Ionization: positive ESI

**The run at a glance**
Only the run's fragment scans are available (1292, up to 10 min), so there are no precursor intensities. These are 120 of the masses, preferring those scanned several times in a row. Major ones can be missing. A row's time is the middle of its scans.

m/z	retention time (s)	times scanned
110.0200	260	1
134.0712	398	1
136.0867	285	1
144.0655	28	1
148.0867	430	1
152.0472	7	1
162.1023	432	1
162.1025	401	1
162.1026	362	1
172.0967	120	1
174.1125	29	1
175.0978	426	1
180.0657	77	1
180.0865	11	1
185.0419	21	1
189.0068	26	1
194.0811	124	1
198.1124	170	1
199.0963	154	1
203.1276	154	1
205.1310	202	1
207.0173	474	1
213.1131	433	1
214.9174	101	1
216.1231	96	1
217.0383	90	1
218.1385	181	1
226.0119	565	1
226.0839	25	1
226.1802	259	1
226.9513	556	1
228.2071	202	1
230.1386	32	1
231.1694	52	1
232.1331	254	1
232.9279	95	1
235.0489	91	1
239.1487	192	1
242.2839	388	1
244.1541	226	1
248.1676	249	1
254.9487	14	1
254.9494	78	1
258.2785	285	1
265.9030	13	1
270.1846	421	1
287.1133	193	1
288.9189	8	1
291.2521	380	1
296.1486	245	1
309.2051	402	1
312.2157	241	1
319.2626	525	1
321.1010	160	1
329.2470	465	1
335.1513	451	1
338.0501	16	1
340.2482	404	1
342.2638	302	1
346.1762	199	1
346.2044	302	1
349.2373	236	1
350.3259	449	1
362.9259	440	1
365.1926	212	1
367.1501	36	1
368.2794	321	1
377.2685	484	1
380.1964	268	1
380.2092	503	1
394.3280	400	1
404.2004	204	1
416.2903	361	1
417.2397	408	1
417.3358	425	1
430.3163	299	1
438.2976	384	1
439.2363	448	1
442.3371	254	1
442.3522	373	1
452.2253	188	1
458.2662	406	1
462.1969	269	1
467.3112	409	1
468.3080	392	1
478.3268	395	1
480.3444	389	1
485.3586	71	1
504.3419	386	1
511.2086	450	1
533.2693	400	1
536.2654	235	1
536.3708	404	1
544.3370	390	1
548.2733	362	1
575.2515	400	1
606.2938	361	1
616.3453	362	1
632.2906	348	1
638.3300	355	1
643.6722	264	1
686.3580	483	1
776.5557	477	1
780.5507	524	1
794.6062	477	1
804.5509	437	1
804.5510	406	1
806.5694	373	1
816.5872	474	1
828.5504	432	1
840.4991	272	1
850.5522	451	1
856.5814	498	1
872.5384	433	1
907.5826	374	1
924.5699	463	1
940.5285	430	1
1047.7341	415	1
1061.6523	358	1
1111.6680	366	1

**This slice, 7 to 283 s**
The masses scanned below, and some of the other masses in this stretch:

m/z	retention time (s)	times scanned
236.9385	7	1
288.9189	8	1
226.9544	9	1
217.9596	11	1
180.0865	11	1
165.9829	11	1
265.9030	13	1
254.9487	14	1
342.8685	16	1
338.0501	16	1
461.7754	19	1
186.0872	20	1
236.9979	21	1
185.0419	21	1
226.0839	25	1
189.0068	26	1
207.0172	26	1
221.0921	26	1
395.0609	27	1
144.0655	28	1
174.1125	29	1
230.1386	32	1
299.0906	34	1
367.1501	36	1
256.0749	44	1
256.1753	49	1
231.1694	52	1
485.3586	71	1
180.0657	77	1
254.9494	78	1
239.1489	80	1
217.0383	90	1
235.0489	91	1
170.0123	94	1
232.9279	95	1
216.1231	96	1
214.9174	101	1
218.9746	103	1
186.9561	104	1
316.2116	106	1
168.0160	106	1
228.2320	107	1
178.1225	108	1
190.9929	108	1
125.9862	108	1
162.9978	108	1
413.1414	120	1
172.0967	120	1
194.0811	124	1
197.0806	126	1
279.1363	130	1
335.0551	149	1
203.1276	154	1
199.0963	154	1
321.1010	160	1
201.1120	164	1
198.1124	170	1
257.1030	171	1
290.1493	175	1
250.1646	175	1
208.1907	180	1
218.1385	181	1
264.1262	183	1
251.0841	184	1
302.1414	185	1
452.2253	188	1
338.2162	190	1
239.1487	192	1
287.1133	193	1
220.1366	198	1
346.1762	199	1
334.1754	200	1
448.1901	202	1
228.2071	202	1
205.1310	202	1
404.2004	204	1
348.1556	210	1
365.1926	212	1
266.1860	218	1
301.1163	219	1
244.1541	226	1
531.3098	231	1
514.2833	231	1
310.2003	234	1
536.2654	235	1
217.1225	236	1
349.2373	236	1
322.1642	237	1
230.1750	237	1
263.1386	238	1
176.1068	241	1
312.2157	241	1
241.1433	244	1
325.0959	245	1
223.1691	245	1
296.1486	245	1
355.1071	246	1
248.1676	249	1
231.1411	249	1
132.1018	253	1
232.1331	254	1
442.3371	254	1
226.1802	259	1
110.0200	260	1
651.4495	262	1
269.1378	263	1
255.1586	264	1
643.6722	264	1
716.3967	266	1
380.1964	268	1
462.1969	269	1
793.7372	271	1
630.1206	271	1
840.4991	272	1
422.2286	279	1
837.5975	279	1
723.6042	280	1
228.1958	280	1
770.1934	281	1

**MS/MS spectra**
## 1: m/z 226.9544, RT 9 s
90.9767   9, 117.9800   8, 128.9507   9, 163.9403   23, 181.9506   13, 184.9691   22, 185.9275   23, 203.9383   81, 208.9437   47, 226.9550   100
Likely salt cluster ion. Estimated probability 0.80.

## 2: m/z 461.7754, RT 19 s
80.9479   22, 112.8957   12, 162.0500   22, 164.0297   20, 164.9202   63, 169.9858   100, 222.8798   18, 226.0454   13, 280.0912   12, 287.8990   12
Likely inorganic or metal-containing ion. Estimated probability 0.80.

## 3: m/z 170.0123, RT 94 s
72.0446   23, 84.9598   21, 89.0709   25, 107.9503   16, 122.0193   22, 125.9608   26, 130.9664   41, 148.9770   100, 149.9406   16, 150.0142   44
Low-mass fragments fit 72.0446 C3H6NO+.

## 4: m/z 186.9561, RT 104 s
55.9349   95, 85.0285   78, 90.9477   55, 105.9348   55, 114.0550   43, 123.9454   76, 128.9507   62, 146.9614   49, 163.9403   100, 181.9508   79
Likely inorganic or metal-containing ion. Estimated probability 0.80.

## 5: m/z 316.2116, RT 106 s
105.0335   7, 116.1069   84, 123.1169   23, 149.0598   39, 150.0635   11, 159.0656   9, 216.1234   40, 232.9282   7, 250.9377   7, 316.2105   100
[M+H]+ of C16H29NO5; best candidate, uncertain: COC(=O)CCC(=O)OCCN1C(C)(C)CC(O)CC1(C)C. Estimated probability 0.56.
Structure candidates for C16H29NO5 [M+H]+, most likely first:
COC(=O)CCC(=O)OCCN1C(C)(C)CC(O)CC1(C)C (0.56)
C=C(CC(=O)OC)OOCCN1C(C)(C)CC(O)CC1(C)C (0.04)
not listed (0.40)
Peaks:
105.0335 C7H5O+
116.1069 C6H14NO+
123.1169 C9H15+
149.0598 C9H9O2+
159.0656 C7H11O4+
216.1234 C10H18NO4+
316.2105 C16H30NO5+ precursor

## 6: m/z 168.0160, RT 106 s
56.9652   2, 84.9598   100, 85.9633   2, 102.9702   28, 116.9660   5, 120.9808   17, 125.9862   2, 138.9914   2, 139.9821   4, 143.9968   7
Likely inorganic or metal-containing ion. Estimated probability 0.80.

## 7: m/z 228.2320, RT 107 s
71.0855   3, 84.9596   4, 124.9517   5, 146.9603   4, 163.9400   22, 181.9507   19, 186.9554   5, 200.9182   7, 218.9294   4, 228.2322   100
Likely inorganic or metal-containing ion. Estimated probability 0.80.

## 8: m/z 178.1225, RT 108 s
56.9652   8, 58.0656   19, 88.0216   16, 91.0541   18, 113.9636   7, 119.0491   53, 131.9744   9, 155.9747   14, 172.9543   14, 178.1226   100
Ion C11H16NO+, likely [M+H]+ of C11H15NO; structure open. Estimated probability 0.87.
Peaks:
58.0656 C3H8N+
91.0541 C7H7+ (loss of C4H9NO)
119.0491 C8H7O+ (loss of C3H9N)
178.1226 C11H16NO+ precursor

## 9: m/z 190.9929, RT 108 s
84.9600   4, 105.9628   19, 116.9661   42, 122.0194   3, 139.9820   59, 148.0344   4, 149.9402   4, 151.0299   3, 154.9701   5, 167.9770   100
Likely inorganic or metal-containing ion. Estimated probability 0.80.

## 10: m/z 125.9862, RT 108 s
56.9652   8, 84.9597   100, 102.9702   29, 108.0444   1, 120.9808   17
Reads as calcium adduct ion (CaC3H4NO2+). Estimated probability 0.65.

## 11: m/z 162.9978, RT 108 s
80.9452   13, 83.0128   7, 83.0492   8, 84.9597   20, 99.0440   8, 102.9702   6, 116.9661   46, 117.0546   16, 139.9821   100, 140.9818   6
Likely inorganic or metal-containing ion. This scan alone may not settle the call. Estimated probability 0.78.

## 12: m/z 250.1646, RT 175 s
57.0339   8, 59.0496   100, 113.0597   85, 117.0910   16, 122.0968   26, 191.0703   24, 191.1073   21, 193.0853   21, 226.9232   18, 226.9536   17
Composition C11H24NO5+; not identified further. Estimated probability 0.93.
Peaks:
57.0339 C3H5O+
59.0496 C3H7O+
113.0597 C6H9O2+
117.0910 C6H13O2+

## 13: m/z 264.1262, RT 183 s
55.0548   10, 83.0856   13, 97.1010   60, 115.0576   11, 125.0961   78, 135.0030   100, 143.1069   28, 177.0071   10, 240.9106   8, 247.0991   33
Composition C11H22NO4S+; not identified further. Estimated probability 0.99.
Peaks:
55.0548 C4H7+
83.0856 C6H11+
97.1010 C7H13+
115.0576 C6H11S+
125.0961 C8H13O+
143.1069 C8H15O2+
247.0991 C11H19O4S+ (loss of NH3)

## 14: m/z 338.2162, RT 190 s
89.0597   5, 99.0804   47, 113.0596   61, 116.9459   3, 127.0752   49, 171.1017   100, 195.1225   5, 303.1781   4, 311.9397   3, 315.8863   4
Ion C15H32NO7+, likely [M+NH4]+ of C15H28O7; structure open. Estimated probability 0.98. Class: Fatty Acyls.
Structure candidates for C15H28O7 [M+NH4]+, most likely first:
CC(=O)CCCCC(=O)OCCOCCOCCOCCO (in silico) (0.14)
CC(=O)CCC(C)C(=O)OCCOCCOCCOCCO (in silico) (0.10)
not listed (0.76)
Peaks:
89.0597 C4H9O2+
99.0804 C6H11O+
113.0596 C6H9O2+
127.0752 C7H11O2+
171.1017 C9H15O3+
195.1225 C8H19O5+

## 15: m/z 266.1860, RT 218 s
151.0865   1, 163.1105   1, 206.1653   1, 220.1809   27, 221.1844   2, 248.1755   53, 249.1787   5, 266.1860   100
Ion C14H24N3O2+, likely [M+H]+ of C14H23N3O2; structure open. Estimated probability 0.87.
Peaks:
220.1809 C13H22N3+ (loss of CH2O2)
248.1755 C14H22N3O+ (loss of H2O)
266.1860 C14H24N3O2+ precursor

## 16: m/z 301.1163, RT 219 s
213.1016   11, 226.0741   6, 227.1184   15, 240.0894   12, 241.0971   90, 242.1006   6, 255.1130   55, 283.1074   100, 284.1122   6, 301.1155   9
Ion C16H17N2O4+, likely [M+H]+ of C16H16N2O4; structure open. Estimated probability 0.90.
Structure candidates for C16H16N2O4 [M+H]+, most likely first:
C=CC1=C(C)C(=CC2=NC(=O)C(CCC(=O)O)=C2C)NC1=O (0.16)
not listed (0.84)
Peaks:
213.1016 C13H13N2O+ (loss of C3H4O3)
227.1184 C14H15N2O+ (loss of C2H2O3)
240.0894 C14H12N2O2+•
241.0971 C14H13N2O2+ (loss of C2H4O2)
255.1130 C15H15N2O2+ (loss of CH2O2)
283.1074 C16H15N2O3+ (loss of H2O)
301.1155 C16H17N2O4+ precursor

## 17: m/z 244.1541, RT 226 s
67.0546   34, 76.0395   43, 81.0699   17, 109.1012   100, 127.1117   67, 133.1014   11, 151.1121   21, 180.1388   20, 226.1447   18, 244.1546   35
Composition C12H22NO4+; not identified further. Estimated probability 1.00. Class: Carboxylic acids and derivatives.
Peaks:
67.0546 C5H7+
76.0395 C2H6NO2+
81.0699 C6H9+
109.1012 C8H13+
127.1117 C8H15O+
133.1014 C10H13+
151.1121 C10H15O+ (loss of C2H7NO3)
180.1388 C11H18NO+ (loss of CH2O2 + H2O)
226.1447 C12H20NO3+ (loss of H2O)
244.1546 C12H22NO4+ precursor

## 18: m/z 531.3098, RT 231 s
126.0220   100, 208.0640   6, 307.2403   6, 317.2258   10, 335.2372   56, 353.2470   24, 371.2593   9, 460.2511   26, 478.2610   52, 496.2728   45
Ion C26H47N2O7S+, likely [M+NH4]+ of C26H43NO7S; structure open. Estimated probability 0.98. Class: Steroids and steroid derivatives.
Structure candidates for C26H43NO7S [M+NH4]+, most likely first:
CC(CCC(=O)NCCS(=O)(=O)O)C1CCC2C3C(=O)C(O)C4CC(O)CCC4(C)C3CCC12C (in silico) (0.14)
7-oxo-taurodeoxycholate, CC(CCC(=O)NCCS(=O)(=O)O)C1CCC2C3C(=O)CC4CC(O)CCC4(C)C3CC(O)C12C (0.14)
not listed (0.72)
Peaks:
126.0220 C2H8NO3S+
208.0640 C7H14NO4S+
307.2403 C15H35N2O2S+
371.2593 C24H35O3+
460.2511 C26H38NO4S+
478.2610 C26H40NO5S+ (loss of 2 H2O + NH3)
496.2728 C26H42NO6S+ (loss of H2O + NH3)

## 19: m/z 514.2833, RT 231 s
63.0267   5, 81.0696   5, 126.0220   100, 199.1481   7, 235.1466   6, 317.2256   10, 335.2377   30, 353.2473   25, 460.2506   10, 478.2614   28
Appears at about the same time as scan 18, and the two masses fit one molecule, C26H43NO7S, as [M+NH4]+ there and [M+H]+ here. That would make the ion C26H44NO7S+.
Structure candidates for C26H43NO7S [M+H]+, most likely first:
CC(CCC(=O)NCCS(=O)(=O)O)C1CCC2C3C(=O)C(O)C4CC(O)CCC4(C)C3CCC12C (in silico) (0.11)
7-oxo-taurodeoxycholate, CC(CCC(=O)NCCS(=O)(=O)O)C1CCC2C3C(=O)CC4CC(O)CCC4(C)C3CC(O)C12C (0.06)
not listed (0.83)
Peaks:
63.0267 C2H7S+
81.0696 C6H9+
126.0220 C2H8NO3S+
199.1481 C15H19+
317.2256 C24H29+
335.2377 C24H31O+
353.2473 C24H33O2+
460.2506 C26H38NO4S+ (loss of 3 H2O)
478.2614 C26H40NO5S+ (loss of 2 H2O)

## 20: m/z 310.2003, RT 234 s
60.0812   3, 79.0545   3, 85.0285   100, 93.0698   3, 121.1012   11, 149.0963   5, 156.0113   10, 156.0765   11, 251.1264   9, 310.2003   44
[M+H]+ of CAR 10:3, C17H27NO4 (rule-based lipid annotation).
Peaks:
85.0285 C4H5O2+
121.1012 C9H13+
149.0963 C10H13O+
310.2003 C17H28NO4+ precursor

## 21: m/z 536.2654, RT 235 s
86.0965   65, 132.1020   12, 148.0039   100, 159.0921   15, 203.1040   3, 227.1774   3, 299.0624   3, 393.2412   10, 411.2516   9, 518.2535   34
Elutes with scan 18, and the two masses fit one molecule, C26H43NO7S, as [M+NH4]+ there and [M+Na]+ here. So this ion is probably C26H43NNaO7S+.
Peaks:
86.0965 C5H12N+
132.1020 C6H14NO2+
148.0039 C2H7NNaO3S+
411.2516 C24H36NaO4+
518.2535 C26H41NNaO6S+ (loss of H2O)

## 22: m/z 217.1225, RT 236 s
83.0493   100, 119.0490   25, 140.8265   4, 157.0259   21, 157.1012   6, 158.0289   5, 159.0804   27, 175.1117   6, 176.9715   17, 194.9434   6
Composition C14H17O2+; not identified further. Estimated probability 0.99.
Peaks:
83.0493 C5H7O+
119.0490 C8H7O+ (loss of C6H10O)
157.1012 C12H13+ (loss of C2H4O2)
159.0804 C11H11O+ (loss of C3H6O)
175.1117 C12H15O+ (loss of C2H2O)

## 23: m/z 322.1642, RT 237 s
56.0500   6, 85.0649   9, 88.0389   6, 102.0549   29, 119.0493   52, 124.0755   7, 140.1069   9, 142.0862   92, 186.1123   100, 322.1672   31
Composition C17H24NO5+; not identified further. Estimated probability 0.98.
Peaks:
56.0500 C3H6N+
85.0649 C5H9O+
88.0389 C3H6NO2+
102.0549 C4H8NO2+
119.0493 C8H7O+
124.0755 C7H10NO+
140.1069 C8H14NO+
142.0862 C7H12NO2+
186.1123 C9H16NO3+
322.1672 C17H24NO5+ precursor

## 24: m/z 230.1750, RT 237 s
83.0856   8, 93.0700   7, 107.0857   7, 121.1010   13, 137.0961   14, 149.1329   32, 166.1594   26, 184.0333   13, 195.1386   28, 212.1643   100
Ion C12H24NO3+, likely [M+H]+ of C12H23NO3; structure open. Estimated probability 0.95. Class: Fatty Acyls.
Structure candidates for C12H23NO3 [M+H]+, most likely first:
12-amino-12-oxododecanoic acid, NC(=O)CCCCCCCCCCC(=O)O (in silico) (0.21)
not listed (0.79)
Peaks:
83.0856 C6H11+
93.0700 C7H9+
107.0857 C8H11+
121.1010 C9H13+
137.0961 C9H13O+
149.1329 C11H17+
166.1594 C11H20N+ (loss of CH2O2 + H2O)
195.1386 C12H19O2+ (loss of H2O + NH3)
212.1643 C12H22NO2+ (loss of H2O)

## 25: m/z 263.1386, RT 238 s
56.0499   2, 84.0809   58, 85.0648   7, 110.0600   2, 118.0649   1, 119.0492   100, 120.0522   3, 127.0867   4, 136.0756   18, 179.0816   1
Level 4: C14H19N2O3+.
Peaks:
84.0809 C5H10N+
85.0648 C5H9O+
119.0492 C8H7O+
136.0756 C8H10NO+

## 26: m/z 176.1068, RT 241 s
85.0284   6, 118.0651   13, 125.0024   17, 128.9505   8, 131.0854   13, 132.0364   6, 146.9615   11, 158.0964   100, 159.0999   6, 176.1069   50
Composition C11H14NO+; not identified further. Estimated probability 0.98.
Peaks:
118.0651 C8H8N+ (loss of C3H6O)
131.0854 C10H11+ (loss of CH3NO)
158.0964 C11H12N+ (loss of H2O)
176.1069 C11H14NO+ precursor

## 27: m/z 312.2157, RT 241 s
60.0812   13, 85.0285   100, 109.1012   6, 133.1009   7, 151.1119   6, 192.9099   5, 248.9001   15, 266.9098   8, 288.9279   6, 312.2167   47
acylcarnitine; CAR 10:2; C17H29NO4; [M+H]+.
Peaks:
60.0812 C3H10N+
85.0285 C4H5O2+
109.1012 C8H13+
133.1009 C10H13+
151.1119 C10H15O+
312.2167 C17H30NO4+ precursor

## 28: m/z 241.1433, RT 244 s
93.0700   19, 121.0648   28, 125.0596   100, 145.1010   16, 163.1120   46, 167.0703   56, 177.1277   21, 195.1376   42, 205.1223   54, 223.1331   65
Ion C13H21O4+, likely [M+H]+ of C13H20O4; structure open. Estimated probability 0.93.
Peaks:
93.0700 C7H9+
121.0648 C8H9O+
125.0596 C7H9O2+
145.1010 C11H13+
163.1120 C11H15O+ (loss of C2H6O3)
167.0703 C9H11O3+ (loss of C4H10O)
177.1277 C12H17O+ (loss of CH2O2 + H2O)
195.1376 C12H19O2+ (loss of CH2O2)
205.1223 C13H17O2+ (loss of 2 H2O)
223.1331 C13H19O3+ (loss of H2O)

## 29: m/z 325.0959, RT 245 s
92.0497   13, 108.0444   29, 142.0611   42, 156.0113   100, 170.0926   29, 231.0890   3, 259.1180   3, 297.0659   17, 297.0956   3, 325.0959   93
Ion C13H17N4O4S+, likely [M+H]+ of C13H16N4O4S; structure open. Estimated probability 1.00. Class: Benzene and substituted derivatives.
Structure candidates for C13H16N4O4S [M+H]+, most likely first:
CCOc1nc(NS(=O)(=O)c2ccc(N)cc2)cc(OC)n1 (in silico) (0.09)
CCOc1cc(NS(=O)(=O)c2ccc(N)cc2)nc(OC)n1 (in silico) (0.05)
CCOc1cc(OC)nc(NS(=O)(=O)c2ccc(N)cc2)n1 (in silico) (0.03)
not listed (0.83)
Peaks:
92.0497 C6H6N+
108.0444 C6H6NO+
142.0611 C5H8N3O2+
156.0113 C6H6NO2S+
170.0926 C7H12N3O2+
297.0659 C11H13N4O4S+ (loss of C2H4)
325.0959 C13H17N4O4S+ precursor

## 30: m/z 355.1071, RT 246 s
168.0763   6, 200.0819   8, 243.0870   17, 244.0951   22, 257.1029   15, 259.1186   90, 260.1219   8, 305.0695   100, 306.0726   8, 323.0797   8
Ion C14H19N4O5S+, likely [M+H]+ of C14H18N4O5S; structure open. Estimated probability 0.97.
Peaks:
168.0763 C7H10N3O2+
200.0819 C11H10N3O+
243.0870 C12H11N4O2+
244.0951 C12H12N4O2+•
257.1029 C13H13N4O2+
259.1186 C13H15N4O2+ (loss of CH4O3S)
305.0695 C13H13N4O3S+
323.0797 C13H15N4O4S+ (loss of CH4O)

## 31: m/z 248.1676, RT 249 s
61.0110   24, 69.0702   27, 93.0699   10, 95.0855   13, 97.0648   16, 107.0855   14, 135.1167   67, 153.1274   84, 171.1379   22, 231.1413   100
Composition C12H26NO2S+; not identified further. Estimated probability 0.98.
Peaks:
61.0110 C2H5S+
69.0702 C5H9+
93.0699 C7H9+
95.0855 C7H11+
97.0648 C6H9O+
107.0855 C8H11+
135.1167 C10H15+
153.1274 C10H17O+
171.1379 C10H19O2+ (loss of C2H7NS)
231.1413 C12H23O2S+ (loss of NH3)

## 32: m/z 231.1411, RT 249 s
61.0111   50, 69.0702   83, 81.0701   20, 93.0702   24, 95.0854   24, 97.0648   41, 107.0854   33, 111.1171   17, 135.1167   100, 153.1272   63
Composition C12H23O2S+; not identified further. Estimated probability 0.99.
Peaks:
61.0111 C2H5S+
69.0702 C5H9+
81.0701 C6H9+
93.0702 C7H9+
95.0854 C7H11+
97.0648 C6H9O+
107.0854 C8H11+
111.1171 C8H15+
135.1167 C10H15+
153.1272 C10H17O+ (loss of C2H6OS)

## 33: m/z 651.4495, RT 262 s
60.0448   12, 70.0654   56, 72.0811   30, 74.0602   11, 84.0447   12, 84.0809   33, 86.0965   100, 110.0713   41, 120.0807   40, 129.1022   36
Low-mass fragments fit 129.1022 C6H13N2O+, 120.0807 C8H10N+, 110.0713 C5H8N3+, 86.0965 C5H12N+, 84.0809 C5H10N+, 84.0447 C4H6NO+, 74.0602 C3H8NO+, 72.0811 C4H10N+, 70.0654 C4H8N+, 60.0448 C2H6NO+. Commonly read as 120.0807 (phenylalanine immonium), 110.0713 (histidine immonium), 86.0965 (leucine or isoleucine immonium), though other structures fit.

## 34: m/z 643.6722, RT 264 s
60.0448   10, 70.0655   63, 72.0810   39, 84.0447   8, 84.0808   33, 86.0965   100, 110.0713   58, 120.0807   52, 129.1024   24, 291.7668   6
Low-mass fragments fit 129.1024 C6H13N2O+, 120.0807 C8H10N+, 110.0713 C5H8N3+, 86.0965 C5H12N+, 84.0808 C5H10N+, 84.0447 C4H6NO+, 72.0810 C4H10N+, 70.0655 C4H8N+, 60.0448 C2H6NO+. Commonly read as 120.0807 (phenylalanine immonium), 110.0713 (histidine immonium), 86.0965 (leucine or isoleucine immonium), though other structures fit.

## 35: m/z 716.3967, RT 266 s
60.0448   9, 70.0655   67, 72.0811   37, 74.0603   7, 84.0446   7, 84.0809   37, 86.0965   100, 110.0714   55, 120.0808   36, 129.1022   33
Low-mass fragments fit 129.1022 C6H13N2O+, 120.0808 C8H10N+, 110.0714 C5H8N3+, 86.0965 C5H12N+, 84.0809 C5H10N+, 84.0446 C4H6NO+, 74.0603 C3H8NO+, 72.0811 C4H10N+, 70.0655 C4H8N+, 60.0448 C2H6NO+. Commonly read as 120.0808 (phenylalanine immonium), 110.0714 (histidine immonium), 86.0965 (leucine or isoleucine immonium), though other structures fit.

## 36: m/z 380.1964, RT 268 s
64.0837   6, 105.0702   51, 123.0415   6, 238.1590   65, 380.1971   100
Ion C22H26N3O3+, likely [M+H]+ of C22H25N3O3; structure open. Estimated probability 0.76.
Peaks:
105.0702 C8H9+
238.1590 C17H20N+
380.1971 C22H26N3O3+ precursor

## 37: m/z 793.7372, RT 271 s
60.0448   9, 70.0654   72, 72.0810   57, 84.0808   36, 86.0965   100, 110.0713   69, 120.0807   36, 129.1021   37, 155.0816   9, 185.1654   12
Low-mass fragments fit 155.0816 C7H11N2O2+, 129.1021 C6H13N2O+, 120.0807 C8H10N+, 110.0713 C5H8N3+, 86.0965 C5H12N+, 84.0808 C5H10N+, 72.0810 C4H10N+, 70.0654 C4H8N+, 60.0448 C2H6NO+. Commonly read as 120.0807 (phenylalanine immonium), 110.0713 (histidine immonium), 86.0965 (leucine or isoleucine immonium), though other structures fit.

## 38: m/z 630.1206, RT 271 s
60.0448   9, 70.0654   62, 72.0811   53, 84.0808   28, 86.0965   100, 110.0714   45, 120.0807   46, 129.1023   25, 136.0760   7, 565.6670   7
Formula candidates: C19H30N5O15P2+, score 0.35. Low-mass fragments fit 136.0760 C8H10NO+, 129.1023 C6H13N2O+, 120.0807 C8H10N+, 110.0714 C5H8N3+, 86.0965 C5H12N+, 84.0808 C5H10N+, 72.0811 C4H10N+, 70.0654 C4H8N+, 60.0448 C2H6NO+. Commonly read as 120.0807 (phenylalanine immonium), 110.0714 (histidine immonium), 86.0965 (leucine or isoleucine immonium), though other structures fit.

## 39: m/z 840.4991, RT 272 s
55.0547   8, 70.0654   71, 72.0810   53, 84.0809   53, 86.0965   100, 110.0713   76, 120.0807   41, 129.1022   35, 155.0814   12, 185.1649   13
Low-mass fragments fit 155.0814 C7H11N2O2+, 129.1022 C6H13N2O+, 120.0807 C8H10N+, 110.0713 C5H8N3+, 86.0965 C5H12N+, 84.0809 C5H10N+, 72.0810 C4H10N+, 70.0654 C4H8N+, 55.0547 C4H7+. Commonly read as 120.0807 (phenylalanine immonium), 110.0713 (histidine immonium), 86.0965 (leucine or isoleucine immonium), though other structures fit.

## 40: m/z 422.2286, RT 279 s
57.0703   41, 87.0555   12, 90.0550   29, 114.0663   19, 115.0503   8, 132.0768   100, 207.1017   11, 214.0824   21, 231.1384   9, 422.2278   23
Formula candidates: C21H32N3O6+, score 0.55. If right, neutral C21H31N3O6, [M+H]+. If C21H32N3O6+: assigned ions: 231.1384 C15H19O2+, 214.0824 C8H12N3O4+, 207.1017 C12H15O3+, 132.0768 C4H10N3O2+, 115.0503 C4H7N2O2+, 114.0663 C4H8N3O+, 90.0550 C3H8NO2+, 87.0555 C3H7N2O+, 57.0703 C4H9+.

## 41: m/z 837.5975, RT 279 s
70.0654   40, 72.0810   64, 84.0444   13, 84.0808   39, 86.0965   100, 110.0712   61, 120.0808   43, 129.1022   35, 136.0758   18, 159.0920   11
Low-mass fragments fit 159.0920 C10H11N2+, 136.0758 C8H10NO+, 129.1022 C6H13N2O+, 120.0808 C8H10N+, 110.0712 C5H8N3+, 86.0965 C5H12N+, 84.0808 C5H10N+, 84.0444 C4H6NO+, 72.0810 C4H10N+, 70.0654 C4H8N+. Commonly read as 136.0758 (tyrosine immonium), 120.0808 (phenylalanine immonium), 110.0712 (histidine immonium), though other structures fit.

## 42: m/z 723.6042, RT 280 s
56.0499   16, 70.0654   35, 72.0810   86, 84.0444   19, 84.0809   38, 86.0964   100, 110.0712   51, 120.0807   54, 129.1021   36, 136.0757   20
Low-mass fragments fit 136.0757 C8H10NO+, 129.1021 C6H13N2O+, 120.0807 C8H10N+, 110.0712 C5H8N3+, 86.0964 C5H12N+, 84.0809 C5H10N+, 84.0444 C4H6NO+, 72.0810 C4H10N+, 70.0654 C4H8N+, 56.0499 C3H6N+. Commonly read as 136.0757 (tyrosine immonium), 120.0807 (phenylalanine immonium), 110.0712 (histidine immonium), though other structures fit.

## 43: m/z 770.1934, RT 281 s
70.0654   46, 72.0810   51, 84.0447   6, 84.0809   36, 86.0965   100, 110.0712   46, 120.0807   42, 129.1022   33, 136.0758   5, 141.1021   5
Low-mass fragments fit 141.1021 C7H13N2O+, 136.0758 C8H10NO+, 129.1022 C6H13N2O+, 120.0807 C8H10N+, 110.0712 C5H8N3+, 86.0965 C5H12N+, 84.0809 C5H10N+, 84.0447 C4H6NO+, 72.0810 C4H10N+, 70.0654 C4H8N+. Commonly read as 120.0807 (phenylalanine immonium), 110.0712 (histidine immonium), 86.0965 (leucine or isoleucine immonium), though other structures fit.

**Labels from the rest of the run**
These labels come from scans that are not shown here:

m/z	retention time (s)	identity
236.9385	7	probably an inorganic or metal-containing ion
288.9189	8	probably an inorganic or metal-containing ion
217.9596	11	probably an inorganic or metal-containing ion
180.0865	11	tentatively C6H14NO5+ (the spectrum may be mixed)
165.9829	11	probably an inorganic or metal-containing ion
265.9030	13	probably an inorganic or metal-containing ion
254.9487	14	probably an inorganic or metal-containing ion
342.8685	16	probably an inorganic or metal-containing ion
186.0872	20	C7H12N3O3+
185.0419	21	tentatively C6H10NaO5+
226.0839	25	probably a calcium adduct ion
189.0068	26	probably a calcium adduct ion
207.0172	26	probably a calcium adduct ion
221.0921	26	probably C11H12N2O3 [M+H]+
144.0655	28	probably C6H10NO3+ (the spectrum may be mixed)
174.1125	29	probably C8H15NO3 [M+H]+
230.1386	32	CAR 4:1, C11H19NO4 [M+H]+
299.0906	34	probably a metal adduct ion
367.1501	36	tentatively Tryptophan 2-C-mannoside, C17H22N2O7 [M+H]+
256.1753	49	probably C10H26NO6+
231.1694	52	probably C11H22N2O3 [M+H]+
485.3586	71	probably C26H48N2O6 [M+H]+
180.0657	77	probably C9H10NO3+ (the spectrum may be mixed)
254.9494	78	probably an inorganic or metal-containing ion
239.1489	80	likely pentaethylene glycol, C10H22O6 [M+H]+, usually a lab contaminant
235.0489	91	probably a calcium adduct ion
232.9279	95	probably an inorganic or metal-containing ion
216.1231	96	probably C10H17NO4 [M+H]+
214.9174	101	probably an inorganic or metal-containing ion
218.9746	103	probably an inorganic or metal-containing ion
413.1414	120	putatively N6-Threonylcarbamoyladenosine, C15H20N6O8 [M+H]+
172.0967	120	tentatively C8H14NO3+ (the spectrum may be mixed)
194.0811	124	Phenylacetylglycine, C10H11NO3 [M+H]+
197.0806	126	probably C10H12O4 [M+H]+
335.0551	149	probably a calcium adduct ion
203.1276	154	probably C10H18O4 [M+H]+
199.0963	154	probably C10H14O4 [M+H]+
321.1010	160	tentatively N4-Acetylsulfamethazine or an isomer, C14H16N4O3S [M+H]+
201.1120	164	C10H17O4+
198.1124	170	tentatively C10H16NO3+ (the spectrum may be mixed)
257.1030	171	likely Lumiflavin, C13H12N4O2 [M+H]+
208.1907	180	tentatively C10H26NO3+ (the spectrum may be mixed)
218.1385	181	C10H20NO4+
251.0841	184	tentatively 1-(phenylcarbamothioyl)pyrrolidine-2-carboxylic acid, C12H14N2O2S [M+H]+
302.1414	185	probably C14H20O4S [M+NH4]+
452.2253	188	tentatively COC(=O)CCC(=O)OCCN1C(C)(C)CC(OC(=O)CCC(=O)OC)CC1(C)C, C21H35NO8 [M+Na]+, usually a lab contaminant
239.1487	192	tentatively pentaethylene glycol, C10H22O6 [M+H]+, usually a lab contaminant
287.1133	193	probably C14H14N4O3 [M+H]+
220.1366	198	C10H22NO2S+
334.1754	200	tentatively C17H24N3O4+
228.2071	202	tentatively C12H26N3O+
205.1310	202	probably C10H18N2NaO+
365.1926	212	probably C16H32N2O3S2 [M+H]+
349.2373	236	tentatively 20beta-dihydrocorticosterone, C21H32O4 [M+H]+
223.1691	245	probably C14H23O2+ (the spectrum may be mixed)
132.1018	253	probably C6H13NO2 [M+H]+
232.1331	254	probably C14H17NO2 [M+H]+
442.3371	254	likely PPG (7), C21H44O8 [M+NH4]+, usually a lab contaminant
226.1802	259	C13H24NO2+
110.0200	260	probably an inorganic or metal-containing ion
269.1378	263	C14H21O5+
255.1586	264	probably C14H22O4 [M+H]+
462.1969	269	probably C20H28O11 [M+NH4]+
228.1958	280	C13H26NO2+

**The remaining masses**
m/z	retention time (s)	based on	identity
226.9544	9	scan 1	probably a salt cluster ion
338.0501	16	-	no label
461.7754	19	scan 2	probably an inorganic or metal-containing ion
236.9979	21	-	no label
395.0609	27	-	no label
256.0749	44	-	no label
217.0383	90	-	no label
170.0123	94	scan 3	no label
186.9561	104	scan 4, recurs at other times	probably an inorganic or metal-containing ion (perhaps background, or a peak's tail)
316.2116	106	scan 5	tentatively COC(=O)CCC(=O)OCCN1C(C)(C)CC(O)CC1(C)C, C16H29NO5 [M+H]+, usually a lab contaminant
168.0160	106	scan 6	probably an inorganic or metal-containing ion
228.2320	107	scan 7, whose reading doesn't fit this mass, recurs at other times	no label (perhaps background, or a peak's tail)
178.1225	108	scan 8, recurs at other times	probably C11H15NO [M+H]+ (perhaps background, or a peak's tail)
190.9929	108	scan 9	probably an inorganic or metal-containing ion
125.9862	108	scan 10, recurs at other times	probably a calcium adduct ion (perhaps background, or a peak's tail)
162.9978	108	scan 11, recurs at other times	probably an inorganic or metal-containing ion (perhaps background, or a peak's tail)
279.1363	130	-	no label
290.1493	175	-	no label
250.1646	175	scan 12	C11H24NO5+
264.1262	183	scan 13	C11H22NO4S+
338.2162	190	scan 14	probably C15H28O7 [M+NH4]+
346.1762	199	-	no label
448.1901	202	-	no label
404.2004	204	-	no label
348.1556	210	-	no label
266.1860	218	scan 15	probably C14H23N3O2 [M+H]+
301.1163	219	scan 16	probably C16H16N2O4 [M+H]+
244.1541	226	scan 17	C12H22NO4+
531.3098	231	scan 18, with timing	probably [M+NH4]+ of the molecule that gives 514.2833 (C26H43NO7S)
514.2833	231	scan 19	probably C26H43NO7S [M+H]+
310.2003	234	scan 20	CAR 10:3, C17H27NO4 [M+H]+
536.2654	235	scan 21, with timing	probably [M+Na]+ of the molecule that gives 514.2833 (C26H43NO7S)
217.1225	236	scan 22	C14H17O2+
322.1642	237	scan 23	C17H24NO5+
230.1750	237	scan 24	probably C12H23NO3 [M+H]+
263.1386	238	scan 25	C14H19N2O3+
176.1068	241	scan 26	C11H14NO+
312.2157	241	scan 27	CAR 10:2, C17H29NO4 [M+H]+
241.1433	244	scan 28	probably C13H20O4 [M+H]+
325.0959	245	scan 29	probably C13H16N4O4S [M+H]+
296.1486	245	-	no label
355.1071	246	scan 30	probably C14H18N4O5S [M+H]+
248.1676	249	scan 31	C12H26NO2S+
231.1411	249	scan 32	C12H23O2S+
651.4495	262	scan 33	no label
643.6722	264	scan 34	no label
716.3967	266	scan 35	no label
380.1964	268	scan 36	probably C22H25N3O3 [M+H]+
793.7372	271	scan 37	no label
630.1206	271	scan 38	no label
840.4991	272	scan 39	no label
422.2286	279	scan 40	no label
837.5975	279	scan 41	no label
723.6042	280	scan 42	no label
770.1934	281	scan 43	no label

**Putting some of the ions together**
- At 231 s, 3 masses probably come from one molecule, C26H43NO7S: 514.2833 [M+H]+, 536.2654 [M+Na]+ and 531.3098 [M+NH4]+.